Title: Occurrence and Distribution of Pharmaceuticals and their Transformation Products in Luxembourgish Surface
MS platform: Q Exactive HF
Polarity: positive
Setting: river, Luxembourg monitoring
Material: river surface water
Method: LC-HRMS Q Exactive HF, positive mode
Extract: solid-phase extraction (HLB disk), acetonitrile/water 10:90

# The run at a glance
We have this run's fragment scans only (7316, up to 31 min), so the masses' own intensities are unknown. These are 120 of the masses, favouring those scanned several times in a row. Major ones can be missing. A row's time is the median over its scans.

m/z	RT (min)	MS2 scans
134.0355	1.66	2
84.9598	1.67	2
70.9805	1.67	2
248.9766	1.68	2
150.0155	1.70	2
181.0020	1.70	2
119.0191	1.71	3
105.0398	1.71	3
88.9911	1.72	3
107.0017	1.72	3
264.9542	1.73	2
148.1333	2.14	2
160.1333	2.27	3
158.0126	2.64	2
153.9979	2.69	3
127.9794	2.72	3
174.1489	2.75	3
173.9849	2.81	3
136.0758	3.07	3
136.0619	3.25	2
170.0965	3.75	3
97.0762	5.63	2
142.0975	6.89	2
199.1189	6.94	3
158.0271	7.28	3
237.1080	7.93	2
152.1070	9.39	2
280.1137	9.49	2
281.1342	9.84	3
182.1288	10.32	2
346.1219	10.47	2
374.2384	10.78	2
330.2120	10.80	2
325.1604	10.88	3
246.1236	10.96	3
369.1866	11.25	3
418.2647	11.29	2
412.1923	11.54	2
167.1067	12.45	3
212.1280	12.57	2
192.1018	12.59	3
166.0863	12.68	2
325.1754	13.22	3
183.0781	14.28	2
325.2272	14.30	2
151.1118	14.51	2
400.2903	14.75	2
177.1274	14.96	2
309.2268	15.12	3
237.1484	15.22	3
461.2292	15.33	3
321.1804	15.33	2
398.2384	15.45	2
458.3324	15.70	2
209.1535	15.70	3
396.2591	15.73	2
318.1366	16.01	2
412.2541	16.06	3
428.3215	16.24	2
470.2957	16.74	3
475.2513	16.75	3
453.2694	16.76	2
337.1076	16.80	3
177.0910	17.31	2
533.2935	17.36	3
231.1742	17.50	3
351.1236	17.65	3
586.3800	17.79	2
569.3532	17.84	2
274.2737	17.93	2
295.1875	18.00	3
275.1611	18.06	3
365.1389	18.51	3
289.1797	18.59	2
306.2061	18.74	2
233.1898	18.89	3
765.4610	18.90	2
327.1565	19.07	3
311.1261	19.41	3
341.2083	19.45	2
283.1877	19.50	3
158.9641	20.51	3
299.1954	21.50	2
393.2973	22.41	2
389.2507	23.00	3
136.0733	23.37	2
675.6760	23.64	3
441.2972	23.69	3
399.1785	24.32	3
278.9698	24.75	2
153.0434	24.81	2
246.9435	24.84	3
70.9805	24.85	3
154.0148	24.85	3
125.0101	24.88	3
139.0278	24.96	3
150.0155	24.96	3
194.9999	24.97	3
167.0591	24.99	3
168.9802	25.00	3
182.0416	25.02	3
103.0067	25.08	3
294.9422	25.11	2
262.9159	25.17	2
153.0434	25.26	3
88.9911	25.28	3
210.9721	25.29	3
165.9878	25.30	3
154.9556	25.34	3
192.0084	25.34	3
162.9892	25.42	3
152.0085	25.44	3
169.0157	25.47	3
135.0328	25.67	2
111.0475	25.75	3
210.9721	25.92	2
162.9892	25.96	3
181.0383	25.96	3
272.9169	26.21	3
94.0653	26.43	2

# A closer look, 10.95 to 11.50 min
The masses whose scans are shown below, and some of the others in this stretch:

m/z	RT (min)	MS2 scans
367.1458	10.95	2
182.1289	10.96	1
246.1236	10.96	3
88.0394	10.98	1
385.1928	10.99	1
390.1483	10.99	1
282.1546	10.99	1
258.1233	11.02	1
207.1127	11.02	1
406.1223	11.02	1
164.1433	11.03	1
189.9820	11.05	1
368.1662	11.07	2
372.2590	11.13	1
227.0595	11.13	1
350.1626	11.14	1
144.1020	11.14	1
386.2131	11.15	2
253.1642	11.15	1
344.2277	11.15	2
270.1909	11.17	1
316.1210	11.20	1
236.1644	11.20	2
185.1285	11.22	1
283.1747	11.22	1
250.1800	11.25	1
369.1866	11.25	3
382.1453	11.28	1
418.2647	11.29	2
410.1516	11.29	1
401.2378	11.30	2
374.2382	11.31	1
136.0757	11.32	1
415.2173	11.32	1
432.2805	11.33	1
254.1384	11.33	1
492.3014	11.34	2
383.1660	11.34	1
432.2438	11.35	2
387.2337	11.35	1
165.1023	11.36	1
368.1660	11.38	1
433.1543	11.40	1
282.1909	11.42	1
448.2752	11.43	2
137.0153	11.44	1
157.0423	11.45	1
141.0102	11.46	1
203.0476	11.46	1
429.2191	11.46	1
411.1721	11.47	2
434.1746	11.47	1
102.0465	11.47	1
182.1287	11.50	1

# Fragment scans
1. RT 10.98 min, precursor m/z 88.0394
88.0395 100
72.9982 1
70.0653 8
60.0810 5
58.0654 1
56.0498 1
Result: Ion formula probably C3H6NO2+.

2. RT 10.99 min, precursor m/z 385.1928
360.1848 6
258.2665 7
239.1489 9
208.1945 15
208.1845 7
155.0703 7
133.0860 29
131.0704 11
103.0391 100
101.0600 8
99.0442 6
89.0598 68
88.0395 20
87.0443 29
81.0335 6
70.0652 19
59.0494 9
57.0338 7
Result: Small ions: 155.0703 C8H11O3+, 133.0860 C6H13O3+, 131.0704 C6H11O3+, 103.0391 C4H7O3+, 101.0600 C5H9O2+, 99.0442 C5H7O2+, 89.0598 C4H9O2+, 88.0395 C3H6NO2+, 87.0443 C4H7O2+, 81.0335 C5H5O+, 70.0652 C4H8N+, 59.0494 C3H7O+, 57.0338 C3H5O+.

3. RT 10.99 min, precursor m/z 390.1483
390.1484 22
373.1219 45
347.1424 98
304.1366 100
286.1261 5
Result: Level 4: C19H23N3O4S | [M+H]+.
Peak formulas, by exact mass: 286.1261 = C17H20NOS+ (loss of C2H4N2O3) | 304.1366 = C17H22NO2S+ (loss of C2H2N2O2) | 347.1424 = C18H23N2O3S+ (loss of HNCO) | 373.1219 = C19H21N2O4S+ (loss of NH3) | 390.1484 = C19H24N3O4S+ (precursor)

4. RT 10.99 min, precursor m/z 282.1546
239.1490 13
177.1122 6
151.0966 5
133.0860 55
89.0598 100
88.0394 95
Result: The ion is C11H24NO7+. Confidence 1.00.
Peak formulas, by exact mass: 88.0394 = C3H6NO2+ (loss of C8H18O5) | 89.0598 = C4H9O2+ (loss of C7H15NO5) | 133.0860 = C6H13O3+ (loss of C5H11NO4) | 151.0966 = C6H15O4+ (loss of C5H9NO3) | 177.1122 = C8H17O4+ (loss of C3H7NO3) | 239.1490 = C10H23O6+ (loss of HNCO)

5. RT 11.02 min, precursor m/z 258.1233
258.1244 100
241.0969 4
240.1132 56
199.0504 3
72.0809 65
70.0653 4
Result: C14H16N3O2+; most likely C14H15N3O2 as [M+H]+. No structure assigned. Confidence 0.93.
Peak formulas, by exact mass: 70.0653 = C4H8N+ (loss of C10H8N2O2) | 72.0809 = C4H10N+ (loss of C10H6N2O2) | 199.0504 = C11H7N2O2+ (loss of C3H9N) | 240.1132 = C14H14N3O+ (loss of H2O) | 241.0969 = C14H13N2O2+ (loss of NH3) | 258.1244 = C14H16N3O2+ (precursor)

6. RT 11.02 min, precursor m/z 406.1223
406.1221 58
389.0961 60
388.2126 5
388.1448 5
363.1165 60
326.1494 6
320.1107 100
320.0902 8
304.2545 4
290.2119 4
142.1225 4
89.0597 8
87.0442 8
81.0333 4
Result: Tentative formulas, best first: C22H20N3O3S+, score 0.72; C17H25N3NaO3S2+, score 0.14; C16H19F3N3O6+, score 0.14. Assuming C22H20N3O3S+: peaks explained: 389.0961 C22H17N2O3S+, 363.1165 C21H19N2O2S+, 320.1107 C20H18NOS+, 87.0442 C4H7O2+, 81.0333 C5H5O+. Precursor loses NH3 to 389.0961, HNCO to 363.1165.

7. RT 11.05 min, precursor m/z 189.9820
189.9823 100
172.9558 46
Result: The ion is C7H6Cl2NO+. Confidence 1.00. Likely class: Benzene and substituted derivatives.
Peak formulas, by exact mass: 172.9558 = C7H3Cl2O+ (loss of NH3) | 189.9823 = C7H6Cl2NO+ (precursor)

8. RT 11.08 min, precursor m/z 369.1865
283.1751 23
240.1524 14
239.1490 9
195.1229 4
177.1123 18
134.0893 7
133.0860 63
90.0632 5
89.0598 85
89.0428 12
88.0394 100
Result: C14H29N2O9+; most likely C14H28N2O9 as [M+H]+. No structure assigned. Confidence 0.82.
Structure candidates for C14H28N2O9 [M+H]+, most likely first: NC(=O)NC(=O)OCCOCCOCCOCCOCCOCCO (in silico): 21% | other: 79%
Peak formulas, by exact mass: 88.0394 = C3H6NO2+ | 89.0598 = C4H9O2+ | 133.0860 = C6H13O3+ | 177.1123 = C8H17O4+ (loss of C6H12N2O5) | 195.1229 = C8H19O5+ (loss of C6H10N2O4) | 239.1490 = C10H23O6+ (loss of C4H6N2O3) | 283.1751 = C12H27O7+ (loss of C2H2N2O2)

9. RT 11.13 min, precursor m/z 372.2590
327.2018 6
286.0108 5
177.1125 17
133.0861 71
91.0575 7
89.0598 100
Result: C16H38NO8+; most likely C16H34O8 as [M+NH4]+. No structure assigned. Confidence 0.95.
Structure candidates for C16H34O8 [M+NH4]+, most likely first: CCOCCOCCOCCOCCOCCOCCOCCO: 19% | CC(C)(C)OOCCOCCOCCOCCOCCOCCO (in silico): 9% | other: 72%
Peak formulas, by exact mass: 89.0598 = C4H9O2+ | 133.0861 = C6H13O3+ | 177.1125 = C8H17O4+ | 327.2018 = C14H31O8+ (loss of C2H7N)

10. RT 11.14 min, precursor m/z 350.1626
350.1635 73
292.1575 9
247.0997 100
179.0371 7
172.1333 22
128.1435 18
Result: C18H25ClN3O2+; most likely C18H24ClN3O2 as [M+H]+. No structure assigned. Confidence 0.99. Likely class: Quinolines and derivatives.
Structure candidates for C18H24ClN3O2 [M+H]+, most likely first: CCN(CCCC(C)Nc1ccnc2cc(Cl)ccc12)CC(=O)O (in silico): 19% | other: 81%
Peak formulas, by exact mass: 128.1435 = C8H18N+ | 172.1333 = C9H18NO2+ (loss of C9H7ClN2) | 179.0371 = C9H8ClN2+ (loss of C9H17NO2) | 247.0997 = C14H16ClN2+ (loss of C4H9NO2) | 292.1575 = C16H23ClN3+ (loss of C2H2O2) | 350.1635 = C18H25ClN3O2+ (precursor)

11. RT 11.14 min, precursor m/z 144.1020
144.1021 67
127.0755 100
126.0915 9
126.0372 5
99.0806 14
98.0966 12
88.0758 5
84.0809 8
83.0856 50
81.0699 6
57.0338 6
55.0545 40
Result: The ion is C7H14NO2+. Confidence 0.95.
Peak formulas, by exact mass: 55.0545 = C4H7+ (loss of C3H7NO2) | 57.0338 = C3H5O+ (loss of C4H9NO) | 81.0699 = C6H9+ (loss of CH5NO2) | 83.0856 = C6H11+ (loss of CH3NO2) | 84.0809 = C5H10N+ (loss of C2H4O2) | 88.0758 = C4H10NO+ (loss of C3H4O) | 98.0966 = C6H12N+ (loss of CH2O2) | 99.0806 = C6H11O+ (loss of CH3NO) | 126.0915 = C7H12NO+ (loss of H2O) | 127.0755 = C7H11O2+ (loss of NH3) | 144.1021 = C7H14NO2+ (precursor)

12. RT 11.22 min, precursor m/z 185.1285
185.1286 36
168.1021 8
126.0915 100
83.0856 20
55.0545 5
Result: The ion is C9H17N2O2+. Confidence 0.94.
Peak formulas, by exact mass: 55.0545 = C4H7+ (loss of C5H10N2O2) | 83.0856 = C6H11+ (loss of C3H6N2O2) | 126.0915 = C7H12NO+ (loss of C2H5NO) | 168.1021 = C9H14NO2+ (loss of NH3) | 185.1286 = C9H17N2O2+ (precursor)

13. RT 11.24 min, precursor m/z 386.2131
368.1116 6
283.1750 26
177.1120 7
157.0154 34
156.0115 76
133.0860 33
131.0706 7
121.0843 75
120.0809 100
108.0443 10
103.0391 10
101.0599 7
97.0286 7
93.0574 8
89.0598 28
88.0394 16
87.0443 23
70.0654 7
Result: Ion formula probably C14H32N3O9+. Another ion of the same compound would help confirm this. Confidence 0.76.
Peak formulas, by exact mass: 70.0654 = C4H8N+ | 87.0443 = C4H7O2+ | 88.0394 = C3H6NO2+ | 89.0598 = C4H9O2+ | 97.0286 = C5H5O2+ | 101.0599 = C5H9O2+ | 103.0391 = C4H7O3+ | 108.0443 = C6H6NO+ | 120.0809 = C8H10N+ | 131.0706 = C6H11O3+ | 133.0860 = C6H13O3+ | 177.1120 = C8H17O4+ | 283.1750 = C12H27O7+ (loss of C2H5N3O2)

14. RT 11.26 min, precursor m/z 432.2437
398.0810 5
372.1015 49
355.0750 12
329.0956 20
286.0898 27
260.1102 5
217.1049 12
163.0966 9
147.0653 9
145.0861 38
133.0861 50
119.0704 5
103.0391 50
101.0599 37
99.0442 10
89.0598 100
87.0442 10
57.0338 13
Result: C17H38NO11+; most likely C17H34O11 as [M+NH4]+. No structure assigned. Confidence 0.92.
Peak formulas, by exact mass: 57.0338 = C3H5O+ | 87.0442 = C4H7O2+ | 89.0598 = C4H9O2+ | 99.0442 = C5H7O2+ | 101.0599 = C5H9O2+ | 103.0391 = C4H7O3+ | 119.0704 = C5H11O3+ | 133.0861 = C6H13O3+ | 145.0861 = C7H13O3+ | 147.0653 = C6H11O4+ | 163.0966 = C7H15O4+

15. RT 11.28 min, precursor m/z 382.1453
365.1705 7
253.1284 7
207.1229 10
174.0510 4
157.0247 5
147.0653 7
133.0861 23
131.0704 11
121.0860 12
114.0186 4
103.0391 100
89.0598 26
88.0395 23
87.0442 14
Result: Tentative formulas, best first: C13H24N3O10+, score 0.60. Top candidate: [M+H]+ of C13H23N3O10. Assuming C13H24N3O10+: assigned product ions: 253.1284 C10H21O7+, 207.1229 C9H19O5+, 174.0510 C5H8N3O4+, 157.0247 C5H5N2O4+, 147.0653 C6H11O4+, 133.0861 C6H13O3+, 131.0704 C6H11O3+, 121.0860 C5H13O3+, 114.0186 C4H4NO3+, 103.0391 C4H7O3+, 89.0598 C4H9O2+, 88.0395 C3H6NO2+, 87.0442 C4H7O2+.

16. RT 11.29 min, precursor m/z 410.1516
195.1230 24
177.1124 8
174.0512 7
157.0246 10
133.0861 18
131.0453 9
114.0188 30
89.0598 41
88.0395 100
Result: Small ions: 133.0861 C6H13O3+, 114.0188 C4H4NO3+, 89.0598 C4H9O2+, 88.0395 C3H6NO2+.

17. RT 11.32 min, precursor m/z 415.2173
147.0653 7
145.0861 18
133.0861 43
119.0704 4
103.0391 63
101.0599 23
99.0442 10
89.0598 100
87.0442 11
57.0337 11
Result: Appears at about the same time as scan 14, and together they fit one molecule, C17H34O11, as [M+NH4]+ there and [M+H]+ here. That would make the ion C17H35O11+.
Peak formulas, by exact mass: 57.0337 = C3H5O+ | 87.0442 = C4H7O2+ | 89.0598 = C4H9O2+ | 99.0442 = C5H7O2+ | 101.0599 = C5H9O2+ | 103.0391 = C4H7O3+ | 119.0704 = C5H11O3+ | 133.0861 = C6H13O3+ | 145.0861 = C7H13O3+ | 147.0653 = C6H11O4+

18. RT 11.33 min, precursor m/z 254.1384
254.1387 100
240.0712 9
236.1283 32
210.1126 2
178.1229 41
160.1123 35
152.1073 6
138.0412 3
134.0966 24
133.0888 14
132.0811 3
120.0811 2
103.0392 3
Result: C13H20NO4+; most likely C13H19NO4 as [M+H]+. No structure assigned. Confidence 0.99. Likely class: Benzene and substituted derivatives.
Structure candidates for C13H19NO4 [M+H]+, most likely first: Cc1cccc(N(CCO)CCOCC(=O)O)c1 (in silico): 12% | other: 88%
Peak formulas, by exact mass: 103.0392 = C4H7O3+ (loss of C9H13NO) | 120.0811 = C8H10N+ (loss of C5H10O4) | 132.0811 = C9H10N+ (loss of C4H10O4) | 133.0888 = C9H11N+• | 134.0966 = C9H12N+ (loss of C4H8O4) | 152.1073 = C9H14NO+ (loss of C4H6O3) | 160.1123 = C11H14N+ (loss of C2H6O4) | 178.1229 = C11H16NO+ (loss of C2H4O3) | 210.1126 = C11H16NO3+ (loss of C2H4O) | 236.1283 = C13H18NO3+ (loss of H2O) | 254.1387 = C13H20NO4+ (precursor)

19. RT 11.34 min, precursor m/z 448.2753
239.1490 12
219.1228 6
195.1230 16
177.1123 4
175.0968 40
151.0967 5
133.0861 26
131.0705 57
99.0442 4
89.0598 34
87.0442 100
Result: Ion formula probably C18H42NO11+. Confidence 0.66.
Peak formulas, by exact mass: 87.0442 = C4H7O2+ | 89.0598 = C4H9O2+ | 99.0442 = C5H7O2+ | 131.0705 = C6H11O3+ | 133.0861 = C6H13O3+ | 151.0967 = C6H15O4+ | 175.0968 = C8H15O4+ | 177.1123 = C8H17O4+ | 195.1230 = C8H19O5+ | 219.1228 = C10H19O5+ | 239.1490 = C10H23O6+

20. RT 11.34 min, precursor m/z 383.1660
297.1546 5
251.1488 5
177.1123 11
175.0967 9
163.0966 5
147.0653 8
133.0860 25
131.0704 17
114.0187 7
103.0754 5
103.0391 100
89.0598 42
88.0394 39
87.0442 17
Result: Tentative formulas, best first: C14H27N2O10+, score 0.72. Top candidate: [M+H]+ of C14H26N2O10. Assuming C14H27N2O10+: assigned ions: 297.1546 C12H25O8+, 251.1488 C11H23O6+, 177.1123 C8H17O4+, 175.0967 C8H15O4+, 163.0966 C7H15O4+, 147.0653 C6H11O4+, 133.0860 C6H13O3+, 131.0704 C6H11O3+, 114.0187 C4H4NO3+, 103.0754 C5H11O2+, 103.0391 C4H7O3+, 89.0598 C4H9O2+, 88.0394 C3H6NO2+, 87.0442 C4H7O2+.

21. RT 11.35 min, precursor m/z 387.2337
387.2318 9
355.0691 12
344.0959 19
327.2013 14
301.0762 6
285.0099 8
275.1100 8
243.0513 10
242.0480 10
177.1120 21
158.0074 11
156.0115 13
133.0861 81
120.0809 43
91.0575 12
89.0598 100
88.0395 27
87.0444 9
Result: Small ions: 133.0861 C6H13O3+, 120.0809 C8H10N+, 89.0598 C4H9O2+, 88.0395 C3H6NO2+, 87.0444 C4H7O2+.

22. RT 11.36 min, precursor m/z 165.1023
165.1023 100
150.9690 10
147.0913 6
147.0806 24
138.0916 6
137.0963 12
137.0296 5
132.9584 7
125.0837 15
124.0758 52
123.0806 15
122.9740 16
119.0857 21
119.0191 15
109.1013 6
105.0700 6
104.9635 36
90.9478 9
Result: The ion is C9H13N2O+.

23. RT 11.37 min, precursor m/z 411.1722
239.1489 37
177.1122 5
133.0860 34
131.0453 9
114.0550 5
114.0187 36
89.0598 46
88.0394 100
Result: Tentative formulas, best first: C14H27N4O10+, score 0.53. Top candidate: [M+H]+ of C14H26N4O10. Assuming C14H27N4O10+: fragment formulas: 239.1489 C10H23O6+, 177.1122 C8H17O4+, 133.0860 C6H13O3+, 131.0453 C4H7N2O3+, 114.0550 C5H8NO2+, 114.0187 C4H4NO3+, 89.0598 C4H9O2+, 88.0394 C3H6NO2+.

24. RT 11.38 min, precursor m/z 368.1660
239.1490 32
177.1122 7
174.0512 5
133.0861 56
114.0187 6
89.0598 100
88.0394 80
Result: Tentative formulas, best first: C13H26N3O9+, score 0.75. Top candidate: [M+H]+ of C13H25N3O9. Assuming C13H26N3O9+: assigned ions: 239.1490 C10H23O6+, 177.1122 C8H17O4+, 174.0512 C5H8N3O4+, 133.0861 C6H13O3+, 114.0187 C4H4NO3+, 89.0598 C4H9O2+, 88.0394 C3H6NO2+.

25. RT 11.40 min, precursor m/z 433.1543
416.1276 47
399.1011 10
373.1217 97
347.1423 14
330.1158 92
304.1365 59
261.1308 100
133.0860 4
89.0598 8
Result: Tentative formulas, best first: C20H25N4O5S+, score 0.80. Assuming C20H25N4O5S+: assigned ions: 416.1276 C20H22N3O5S+, 373.1217 C19H21N2O4S+, 347.1423 C18H23N2O3S+, 330.1158 C18H20NO3S+, 304.1365 C17H22NO2S+, 261.1308 C16H21OS+. Precursor loses NH3 to 416.1276.

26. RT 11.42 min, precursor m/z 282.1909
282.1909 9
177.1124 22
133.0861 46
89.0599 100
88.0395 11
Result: The ion is C12H28NO6+. Confidence 1.00.
Peak formulas, by exact mass: 89.0599 = C4H9O2+ (loss of C8H19NO4) | 133.0861 = C6H13O3+ (loss of C6H15NO3) | 177.1124 = C8H17O4+ (loss of C4H11NO2) | 282.1909 = C12H28NO6+ (precursor)

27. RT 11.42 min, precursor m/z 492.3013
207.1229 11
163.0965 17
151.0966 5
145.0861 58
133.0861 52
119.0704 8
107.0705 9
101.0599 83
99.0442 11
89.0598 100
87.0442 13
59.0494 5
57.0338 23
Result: C20H46NO12+; most likely C20H42O12 as [M+NH4]+. No structure assigned. Confidence 0.99.
Structure candidates for C20H42O12 [M+NH4]+, most likely first: OCCOCCOCCOCC(O)COCCOCC(O)COCCOCCOCCO (in silico): 14% | other: 86%
Peak formulas, by exact mass: 57.0338 = C3H5O+ | 59.0494 = C3H7O+ | 87.0442 = C4H7O2+ | 89.0598 = C4H9O2+ | 99.0442 = C5H7O2+ | 101.0599 = C5H9O2+ | 107.0705 = C4H11O3+ | 119.0704 = C5H11O3+ | 133.0861 = C6H13O3+ | 145.0861 = C7H13O3+ | 151.0966 = C6H15O4+ | 163.0965 = C7H15O4+ | 207.1229 = C9H19O5+

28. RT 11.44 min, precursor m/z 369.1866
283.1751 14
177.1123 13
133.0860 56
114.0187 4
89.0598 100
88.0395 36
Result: C14H29N2O9+; most likely C14H28N2O9 as [M+H]+. No structure assigned. Confidence 0.83.
Structure candidates for C14H28N2O9 [M+H]+, most likely first: NC(=O)NC(=O)OCCOCCOCCOCCOCCOCCO (in silico): 21% | other: 79%
Peak formulas, by exact mass: 88.0395 = C3H6NO2+ | 89.0598 = C4H9O2+ | 114.0187 = C4H4NO3+ | 133.0860 = C6H13O3+ | 177.1123 = C8H17O4+ (loss of C6H12N2O5) | 283.1751 = C12H27O7+ (loss of C2H2N2O2)

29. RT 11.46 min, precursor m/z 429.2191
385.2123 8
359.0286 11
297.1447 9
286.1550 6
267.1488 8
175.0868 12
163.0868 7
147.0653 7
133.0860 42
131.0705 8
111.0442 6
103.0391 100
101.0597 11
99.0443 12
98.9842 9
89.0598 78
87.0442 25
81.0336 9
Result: Small ions: 133.0860 C6H13O3+, 131.0705 C6H11O3+, 111.0442 C6H7O2+, 103.0391 C4H7O3+, 101.0597 C5H9O2+, 99.0443 C5H7O2+, 89.0598 C4H9O2+, 87.0442 C4H7O2+, 81.0336 C5H5O+.

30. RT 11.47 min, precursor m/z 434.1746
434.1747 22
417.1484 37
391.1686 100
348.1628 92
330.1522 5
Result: Formula only (level 4): ion C21H28N3O5S+; adduct uncertain.
Peak formulas, by exact mass: 330.1522 = C19H24NO2S+ (loss of C2H4N2O3) | 348.1628 = C19H26NO3S+ (loss of C2H2N2O2) | 391.1686 = C20H27N2O4S+ (loss of HNCO) | 417.1484 = C21H25N2O5S+ (loss of NH3) | 434.1747 = C21H28N3O5S+ (precursor)

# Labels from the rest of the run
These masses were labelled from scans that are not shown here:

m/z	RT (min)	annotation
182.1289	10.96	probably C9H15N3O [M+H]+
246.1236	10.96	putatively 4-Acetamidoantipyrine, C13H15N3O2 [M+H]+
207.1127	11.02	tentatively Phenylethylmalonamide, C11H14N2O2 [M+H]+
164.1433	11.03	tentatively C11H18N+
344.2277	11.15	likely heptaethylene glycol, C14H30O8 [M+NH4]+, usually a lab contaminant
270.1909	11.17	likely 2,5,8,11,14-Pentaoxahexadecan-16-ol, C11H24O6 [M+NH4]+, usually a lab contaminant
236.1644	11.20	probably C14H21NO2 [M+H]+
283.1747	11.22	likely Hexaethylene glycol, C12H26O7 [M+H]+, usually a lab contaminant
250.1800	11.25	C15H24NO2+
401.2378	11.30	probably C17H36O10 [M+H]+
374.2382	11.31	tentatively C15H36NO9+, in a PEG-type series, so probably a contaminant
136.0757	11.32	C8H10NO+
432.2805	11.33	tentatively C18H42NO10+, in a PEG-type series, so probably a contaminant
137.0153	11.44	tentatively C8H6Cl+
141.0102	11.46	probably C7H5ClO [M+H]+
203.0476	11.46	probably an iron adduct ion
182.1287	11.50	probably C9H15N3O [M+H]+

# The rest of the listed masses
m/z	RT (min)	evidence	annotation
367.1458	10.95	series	likely an ethoxylated polymer, one of a series with steps of C2H4O
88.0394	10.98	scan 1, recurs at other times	tentatively C3H6NO2+ (perhaps background, or a peak's tail)
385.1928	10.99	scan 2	unassigned
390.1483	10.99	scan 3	probably C19H23N3O4S [M+H]+
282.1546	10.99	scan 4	C11H24NO7+
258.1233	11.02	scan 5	probably C14H15N3O2 [M+H]+
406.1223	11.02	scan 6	unassigned
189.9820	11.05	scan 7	C7H6Cl2NO+
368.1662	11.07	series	likely an ethoxylated polymer, one of a series with steps of C2H4O
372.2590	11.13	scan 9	probably C16H34O8 [M+NH4]+
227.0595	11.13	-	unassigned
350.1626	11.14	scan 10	probably C18H24ClN3O2 [M+H]+
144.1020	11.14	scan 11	C7H14NO2+
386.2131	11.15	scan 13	tentatively C14H32N3O9+
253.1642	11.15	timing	probably [M+H]+ of the molecule that gives 270.1909 (likely 2,5,8,11,14-Pentaoxahexadecan-16-ol), usually a lab contaminant
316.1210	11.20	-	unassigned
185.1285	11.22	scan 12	C9H17N2O2+
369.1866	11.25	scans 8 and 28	probably C14H28N2O9 [M+H]+
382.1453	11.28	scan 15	unassigned
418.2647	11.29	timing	probably [M+NH4]+ of the molecule that gives 401.2378 (C17H36O10)
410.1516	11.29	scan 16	unassigned
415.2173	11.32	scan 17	probably C17H34O11 [M+H]+
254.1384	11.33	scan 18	probably C13H19NO4 [M+H]+
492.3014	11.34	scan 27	probably C20H42O12 [M+NH4]+, in a PEG-type series, so probably a contaminant
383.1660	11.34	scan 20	unassigned
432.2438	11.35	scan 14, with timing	probably [M+NH4]+ of the molecule that gives 415.2173 (C17H34O11)
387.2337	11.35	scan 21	unassigned
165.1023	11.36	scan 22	probably C9H13N2O+
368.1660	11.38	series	likely an ethoxylated polymer, one of a series with steps of C2H4O
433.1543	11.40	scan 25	unassigned
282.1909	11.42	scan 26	C12H28NO6+
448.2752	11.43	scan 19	tentatively C18H42NO11+, in a PEG-type series, so probably a contaminant
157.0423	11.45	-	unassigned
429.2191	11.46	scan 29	unassigned
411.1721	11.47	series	likely an ethoxylated polymer, one of a series with steps of C2H4O
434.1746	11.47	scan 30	C21H28N3O5S+
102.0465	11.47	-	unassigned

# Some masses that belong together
- At 11.17 min, 2 masses probably come from one molecule, likely 2,5,8,11,14-Pentaoxahexadecan-16-ol (C11H24O6), usually a lab contaminant: 270.1909 [M+NH4]+ and 253.1642 [M+H]+.
- At 11.30 min, 2 masses probably come from one molecule, C17H36O10: 401.2378 [M+H]+ and 418.2647 [M+NH4]+.
- At 11.32 min, 2 masses probably come from one molecule, C17H34O11: 415.2173 [M+H]+ and 432.2438 [M+NH4]+.